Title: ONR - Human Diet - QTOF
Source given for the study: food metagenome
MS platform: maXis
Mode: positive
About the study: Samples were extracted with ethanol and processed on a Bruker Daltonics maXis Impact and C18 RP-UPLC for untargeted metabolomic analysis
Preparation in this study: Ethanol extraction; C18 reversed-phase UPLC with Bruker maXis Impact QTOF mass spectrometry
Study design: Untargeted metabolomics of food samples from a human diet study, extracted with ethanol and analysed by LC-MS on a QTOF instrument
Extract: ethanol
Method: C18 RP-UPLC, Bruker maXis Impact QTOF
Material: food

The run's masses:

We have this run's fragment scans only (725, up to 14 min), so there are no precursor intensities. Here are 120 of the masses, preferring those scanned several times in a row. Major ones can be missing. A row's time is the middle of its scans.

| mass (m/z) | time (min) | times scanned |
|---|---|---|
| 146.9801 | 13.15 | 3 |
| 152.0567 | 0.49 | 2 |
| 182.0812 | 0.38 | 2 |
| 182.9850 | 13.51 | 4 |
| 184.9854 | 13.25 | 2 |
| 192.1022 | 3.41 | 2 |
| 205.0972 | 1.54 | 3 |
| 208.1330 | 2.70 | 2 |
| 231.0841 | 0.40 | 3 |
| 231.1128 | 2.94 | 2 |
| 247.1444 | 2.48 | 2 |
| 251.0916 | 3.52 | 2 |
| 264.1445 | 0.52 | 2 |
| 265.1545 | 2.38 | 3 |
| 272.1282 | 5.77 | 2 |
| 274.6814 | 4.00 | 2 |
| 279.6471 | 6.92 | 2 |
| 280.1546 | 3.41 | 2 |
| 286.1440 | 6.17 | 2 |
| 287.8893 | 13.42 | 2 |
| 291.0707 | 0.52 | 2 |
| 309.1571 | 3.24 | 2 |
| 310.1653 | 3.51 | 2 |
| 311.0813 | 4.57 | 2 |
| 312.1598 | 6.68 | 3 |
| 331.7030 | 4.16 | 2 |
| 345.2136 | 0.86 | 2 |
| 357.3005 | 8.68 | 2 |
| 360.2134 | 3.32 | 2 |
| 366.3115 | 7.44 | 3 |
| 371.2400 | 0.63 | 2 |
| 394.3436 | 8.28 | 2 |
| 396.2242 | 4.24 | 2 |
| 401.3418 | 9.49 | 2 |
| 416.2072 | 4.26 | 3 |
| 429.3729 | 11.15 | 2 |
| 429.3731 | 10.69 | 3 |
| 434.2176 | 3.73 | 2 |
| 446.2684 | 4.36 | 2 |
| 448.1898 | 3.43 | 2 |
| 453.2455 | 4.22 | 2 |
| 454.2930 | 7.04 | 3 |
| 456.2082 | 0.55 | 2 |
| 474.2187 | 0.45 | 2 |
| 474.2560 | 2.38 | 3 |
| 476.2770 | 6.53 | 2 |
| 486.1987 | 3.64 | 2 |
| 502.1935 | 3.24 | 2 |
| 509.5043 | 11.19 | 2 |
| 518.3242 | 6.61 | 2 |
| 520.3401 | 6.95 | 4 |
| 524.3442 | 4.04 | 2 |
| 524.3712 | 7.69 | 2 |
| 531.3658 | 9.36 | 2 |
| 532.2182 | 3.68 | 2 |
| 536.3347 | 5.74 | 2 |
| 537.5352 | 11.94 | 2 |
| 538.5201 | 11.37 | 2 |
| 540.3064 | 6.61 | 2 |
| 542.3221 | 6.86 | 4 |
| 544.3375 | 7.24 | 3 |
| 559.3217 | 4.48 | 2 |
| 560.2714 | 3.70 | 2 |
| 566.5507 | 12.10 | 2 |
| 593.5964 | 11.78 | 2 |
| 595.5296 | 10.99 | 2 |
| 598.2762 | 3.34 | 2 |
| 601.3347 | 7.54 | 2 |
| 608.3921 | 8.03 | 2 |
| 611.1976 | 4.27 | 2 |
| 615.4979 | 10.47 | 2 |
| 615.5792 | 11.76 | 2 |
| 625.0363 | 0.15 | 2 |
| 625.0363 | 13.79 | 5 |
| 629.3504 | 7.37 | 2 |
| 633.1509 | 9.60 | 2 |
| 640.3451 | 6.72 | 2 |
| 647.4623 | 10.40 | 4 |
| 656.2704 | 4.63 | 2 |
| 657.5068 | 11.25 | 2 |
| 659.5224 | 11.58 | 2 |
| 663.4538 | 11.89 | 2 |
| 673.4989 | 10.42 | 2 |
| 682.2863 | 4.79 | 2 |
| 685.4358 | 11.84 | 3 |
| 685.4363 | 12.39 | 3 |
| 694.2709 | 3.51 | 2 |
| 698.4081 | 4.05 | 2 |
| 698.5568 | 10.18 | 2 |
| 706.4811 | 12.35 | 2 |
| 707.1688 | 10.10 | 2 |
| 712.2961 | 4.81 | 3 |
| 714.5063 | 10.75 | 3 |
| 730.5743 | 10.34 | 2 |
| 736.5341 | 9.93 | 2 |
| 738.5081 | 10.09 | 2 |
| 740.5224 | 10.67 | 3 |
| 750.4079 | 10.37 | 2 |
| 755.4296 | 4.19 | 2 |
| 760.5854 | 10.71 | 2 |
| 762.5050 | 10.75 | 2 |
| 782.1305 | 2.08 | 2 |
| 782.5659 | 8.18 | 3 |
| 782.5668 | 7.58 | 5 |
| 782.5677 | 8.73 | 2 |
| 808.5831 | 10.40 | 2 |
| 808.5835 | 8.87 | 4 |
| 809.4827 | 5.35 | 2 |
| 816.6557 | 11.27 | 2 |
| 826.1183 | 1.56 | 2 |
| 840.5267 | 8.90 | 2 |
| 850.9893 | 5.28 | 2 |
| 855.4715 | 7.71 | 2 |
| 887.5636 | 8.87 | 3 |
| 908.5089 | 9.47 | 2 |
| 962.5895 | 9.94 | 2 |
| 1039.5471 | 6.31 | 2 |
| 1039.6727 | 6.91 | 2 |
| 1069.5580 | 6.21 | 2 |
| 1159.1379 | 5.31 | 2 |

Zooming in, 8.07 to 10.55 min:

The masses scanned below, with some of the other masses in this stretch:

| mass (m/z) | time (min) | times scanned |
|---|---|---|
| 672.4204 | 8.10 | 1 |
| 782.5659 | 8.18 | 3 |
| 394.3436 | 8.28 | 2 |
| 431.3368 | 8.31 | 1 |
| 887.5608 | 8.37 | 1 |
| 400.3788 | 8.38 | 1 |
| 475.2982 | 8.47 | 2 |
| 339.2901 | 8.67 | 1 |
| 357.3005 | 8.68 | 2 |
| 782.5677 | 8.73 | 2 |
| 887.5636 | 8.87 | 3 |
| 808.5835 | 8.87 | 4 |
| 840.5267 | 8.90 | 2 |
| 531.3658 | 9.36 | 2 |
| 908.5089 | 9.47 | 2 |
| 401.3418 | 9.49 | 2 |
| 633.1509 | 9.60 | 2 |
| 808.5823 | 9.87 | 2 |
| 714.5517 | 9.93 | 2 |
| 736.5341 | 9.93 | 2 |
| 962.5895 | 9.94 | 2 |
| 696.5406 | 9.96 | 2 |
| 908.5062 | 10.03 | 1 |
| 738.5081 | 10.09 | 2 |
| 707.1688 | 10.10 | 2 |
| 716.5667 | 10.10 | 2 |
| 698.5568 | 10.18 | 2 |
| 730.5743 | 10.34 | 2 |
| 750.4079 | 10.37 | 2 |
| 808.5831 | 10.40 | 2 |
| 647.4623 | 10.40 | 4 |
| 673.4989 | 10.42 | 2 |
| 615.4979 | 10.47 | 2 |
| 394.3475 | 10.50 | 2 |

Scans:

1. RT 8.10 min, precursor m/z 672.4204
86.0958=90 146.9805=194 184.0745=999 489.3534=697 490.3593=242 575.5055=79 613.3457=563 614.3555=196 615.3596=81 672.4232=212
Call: The ion is C33H64NNaO9P+.

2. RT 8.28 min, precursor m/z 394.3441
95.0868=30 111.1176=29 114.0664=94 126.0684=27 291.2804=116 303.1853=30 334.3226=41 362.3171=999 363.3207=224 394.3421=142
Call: Precursor loses CH4O to 362.3171. By mass alone: 114.0664 C4H8N3O+. Tentative formulas, best first: C23H44N3O2+, score 0.09.

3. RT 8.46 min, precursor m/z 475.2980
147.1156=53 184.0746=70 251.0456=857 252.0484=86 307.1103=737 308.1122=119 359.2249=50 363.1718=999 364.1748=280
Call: [M+H]+ of C28H43O4P; best candidate, uncertain: bis(2,4-ditert-butylphenyl) hydrogen phosphate, CC(C)(C)c1ccc(OP(=O)(O)Oc2ccc(C(C)(C)C)cc2C(C)(C)C)c(C(C)(C)C)c1. Confidence 0.64. Class: Organic phosphoric acids and derivatives. This scan alone may not settle the call.
Annotated peaks:
307.1103 = C16H20O4P+
363.1718 = C20H28O4P+
Ranked candidates for C28H43O4P [M+H]+:
bis(2,4-ditert-butylphenyl) hydrogen phosphate, CC(C)(C)c1ccc(OP(=O)(O)Oc2ccc(C(C)(C)C)cc2C(C)(C)C)c(C(C)(C)C)c1: 0.64
other: 0.36

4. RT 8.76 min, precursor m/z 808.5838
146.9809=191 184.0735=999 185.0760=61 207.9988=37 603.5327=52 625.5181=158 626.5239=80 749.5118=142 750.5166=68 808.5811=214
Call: Ion formula probably C44H84NNaO8P+. Confidence 0.86. Class: Glycerophospholipids. Another ion of the same compound would help confirm this.
Annotated peaks:
146.9809 = C2H5NaO4P+
603.5327 = C37H72NaO4+
626.5239 = C35H74NNaO4P+
749.5118 = C41H75NaO8P+ loss of C3H9N
808.5811 = C44H84NNaO8P+ precursor

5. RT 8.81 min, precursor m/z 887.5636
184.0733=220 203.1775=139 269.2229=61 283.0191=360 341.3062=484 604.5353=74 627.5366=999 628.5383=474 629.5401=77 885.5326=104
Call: Ion C45H85NaO13P+, likely [M+Na]+ of C45H85O13P; structure open. Confidence 0.92. Class: Glycerophospholipids. This scan alone may not settle the call.
Annotated peaks:
283.0191 = C6H13NaO9P+
341.3062 = C21H41O3+
627.5366 = C41H71O4+

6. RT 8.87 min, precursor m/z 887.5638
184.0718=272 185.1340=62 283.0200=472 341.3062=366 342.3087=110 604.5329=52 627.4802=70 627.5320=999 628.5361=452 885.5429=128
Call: Ion C45H85NaO13P+, likely [M+Na]+ of C45H85O13P; structure open. This scan alone may not settle the call. Confidence 0.93.
Annotated peaks:
283.0200 = C6H13NaO9P+
341.3062 = C21H41O3+
627.4802 = C34H68NaO8+
627.5320 = C39H72NaO4+

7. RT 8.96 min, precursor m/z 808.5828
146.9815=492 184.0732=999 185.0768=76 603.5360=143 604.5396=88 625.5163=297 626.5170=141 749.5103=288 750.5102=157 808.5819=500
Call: Ion formula probably C44H84NNaO8P+. Confidence 0.89. Class: Glycerophospholipids. Another ion of the same compound would help confirm this.
Annotated peaks:
146.9815 = C2H5NaO4P+
603.5360 = C39H71O4+
749.5103 = C41H75NaO8P+ loss of C3H9N
808.5819 = C44H84NNaO8P+ precursor

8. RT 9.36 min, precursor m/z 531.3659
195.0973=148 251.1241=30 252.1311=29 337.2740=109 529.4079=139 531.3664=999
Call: Ion formula probably C30H52NaO6+. This scan alone may not settle the call.

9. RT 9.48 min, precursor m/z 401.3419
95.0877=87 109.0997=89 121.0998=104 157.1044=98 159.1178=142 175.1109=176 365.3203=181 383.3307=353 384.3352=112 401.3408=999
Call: The ion is C27H45O2+. This scan alone may not settle the call.

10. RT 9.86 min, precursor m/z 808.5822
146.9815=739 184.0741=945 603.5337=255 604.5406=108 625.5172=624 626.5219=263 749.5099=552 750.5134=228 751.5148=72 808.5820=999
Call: Ion formula probably C44H84NNaO8P+. Confidence 0.88. Class: Glycerophospholipids. This scan alone may not settle the call.
Annotated peaks:
146.9815 = C2H5NaO4P+
749.5099 = C41H75NaO8P+ loss of C3H9N
808.5820 = C44H84NNaO8P+ precursor

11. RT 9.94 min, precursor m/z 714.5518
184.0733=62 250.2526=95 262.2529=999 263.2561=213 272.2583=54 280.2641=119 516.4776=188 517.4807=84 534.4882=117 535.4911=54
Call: Tentatively the lipid HexCer 34:2;O3 (C40H75NO9, [M+H]+). Confidence 0.53.
Annotated peaks:
250.2526 = C17H32N+
262.2529 = C18H32N+
272.2583 = C16H34NO2+
280.2641 = C18H34NO+
516.4776 = C34H62NO2+
534.4882 = C34H64NO3+

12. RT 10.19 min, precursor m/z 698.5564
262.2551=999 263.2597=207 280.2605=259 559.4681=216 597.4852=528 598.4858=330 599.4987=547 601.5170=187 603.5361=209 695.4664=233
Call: The ion is C40H76NO8+.

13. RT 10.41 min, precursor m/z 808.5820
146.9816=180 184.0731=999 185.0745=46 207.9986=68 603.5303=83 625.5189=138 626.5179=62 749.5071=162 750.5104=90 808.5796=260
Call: Ion formula probably C44H84NNaO8P+. Confidence 0.87. Class: Glycerophospholipids. Another ion of the same compound would help confirm this.
Annotated peaks:
146.9816 = C2H5NaO4P+
207.9986 = C3H8NNaO6P+
808.5796 = C44H84NNaO8P+ precursor

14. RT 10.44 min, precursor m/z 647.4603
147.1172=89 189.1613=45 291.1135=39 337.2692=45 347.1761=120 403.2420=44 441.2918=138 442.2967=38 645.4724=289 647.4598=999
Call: The ion is C42H64O3P+. This scan alone may not settle the call.

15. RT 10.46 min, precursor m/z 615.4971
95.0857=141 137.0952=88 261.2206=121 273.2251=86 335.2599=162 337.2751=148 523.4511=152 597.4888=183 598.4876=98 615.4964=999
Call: Ion C39H67O5+, likely [M+H]+ of C39H66O5; structure open.

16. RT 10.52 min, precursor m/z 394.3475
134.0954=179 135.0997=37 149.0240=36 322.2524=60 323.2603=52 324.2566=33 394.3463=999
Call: The ion is C28H44N+. This scan alone may not settle the call.

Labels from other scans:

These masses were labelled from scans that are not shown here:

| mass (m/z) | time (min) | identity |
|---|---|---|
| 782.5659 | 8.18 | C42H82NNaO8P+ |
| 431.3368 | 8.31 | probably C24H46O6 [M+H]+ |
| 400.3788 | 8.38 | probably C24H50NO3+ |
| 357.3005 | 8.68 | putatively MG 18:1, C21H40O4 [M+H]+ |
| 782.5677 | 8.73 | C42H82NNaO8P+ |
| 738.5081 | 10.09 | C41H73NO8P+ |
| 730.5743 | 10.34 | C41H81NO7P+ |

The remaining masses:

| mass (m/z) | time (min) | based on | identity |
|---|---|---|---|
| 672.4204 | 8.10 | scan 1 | probably C33H64NNaO9P+ |
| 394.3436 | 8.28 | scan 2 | unlabelled |
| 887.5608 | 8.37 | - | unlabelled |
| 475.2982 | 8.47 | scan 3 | tentatively bis(2,4-ditert-butylphenyl) hydrogen phosphate, C28H43O4P [M+H]+, usually a lab contaminant |
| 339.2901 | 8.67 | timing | probably [M+H-H2O]+ of the molecule that gives 357.3005 (putatively MG 18:1) |
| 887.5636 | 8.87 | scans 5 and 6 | probably C45H85O13P [M+Na]+ |
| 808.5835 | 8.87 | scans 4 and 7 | tentatively C44H84NNaO8P+ |
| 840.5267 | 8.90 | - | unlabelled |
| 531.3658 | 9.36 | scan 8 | tentatively C30H52NaO6+ |
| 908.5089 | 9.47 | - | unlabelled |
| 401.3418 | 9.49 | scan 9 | probably C27H45O2+ |
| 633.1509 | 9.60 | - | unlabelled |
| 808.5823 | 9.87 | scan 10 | tentatively C44H84NNaO8P+ |
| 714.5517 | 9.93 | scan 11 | tentatively HexCer 34:2;O3, C40H75NO9 [M+H]+ |
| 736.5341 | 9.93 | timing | probably [M+Na]+ of the molecule that gives 714.5517 (tentatively HexCer 34:2;O3) |
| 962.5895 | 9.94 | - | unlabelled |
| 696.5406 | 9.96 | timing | probably [M+H-H2O]+ of the molecule that gives 714.5517 (tentatively HexCer 34:2;O3) |
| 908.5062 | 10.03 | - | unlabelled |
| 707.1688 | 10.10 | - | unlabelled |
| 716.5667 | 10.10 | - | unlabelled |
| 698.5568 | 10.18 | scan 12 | probably C40H76NO8+ |
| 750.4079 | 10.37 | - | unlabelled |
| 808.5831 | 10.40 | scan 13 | tentatively C44H84NNaO8P+ |
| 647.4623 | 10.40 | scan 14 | probably C42H64O3P+ |
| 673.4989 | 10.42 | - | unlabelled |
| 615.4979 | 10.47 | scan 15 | probably C39H66O5 [M+H]+ |
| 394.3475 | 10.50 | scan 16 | probably C28H44N+ |

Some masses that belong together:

- At 8.68 min, 2 masses probably come from one molecule, putatively MG 18:1 (C21H40O4): 357.3005 [M+H]+ and 339.2901 [M+H-H2O]+.
- At 9.93 min, 3 masses probably come from one molecule, tentatively HexCer 34:2;O3 (C40H75NO9): 714.5517 [M+H]+, 736.5341 [M+Na]+ and 696.5406 [M+H-H2O]+.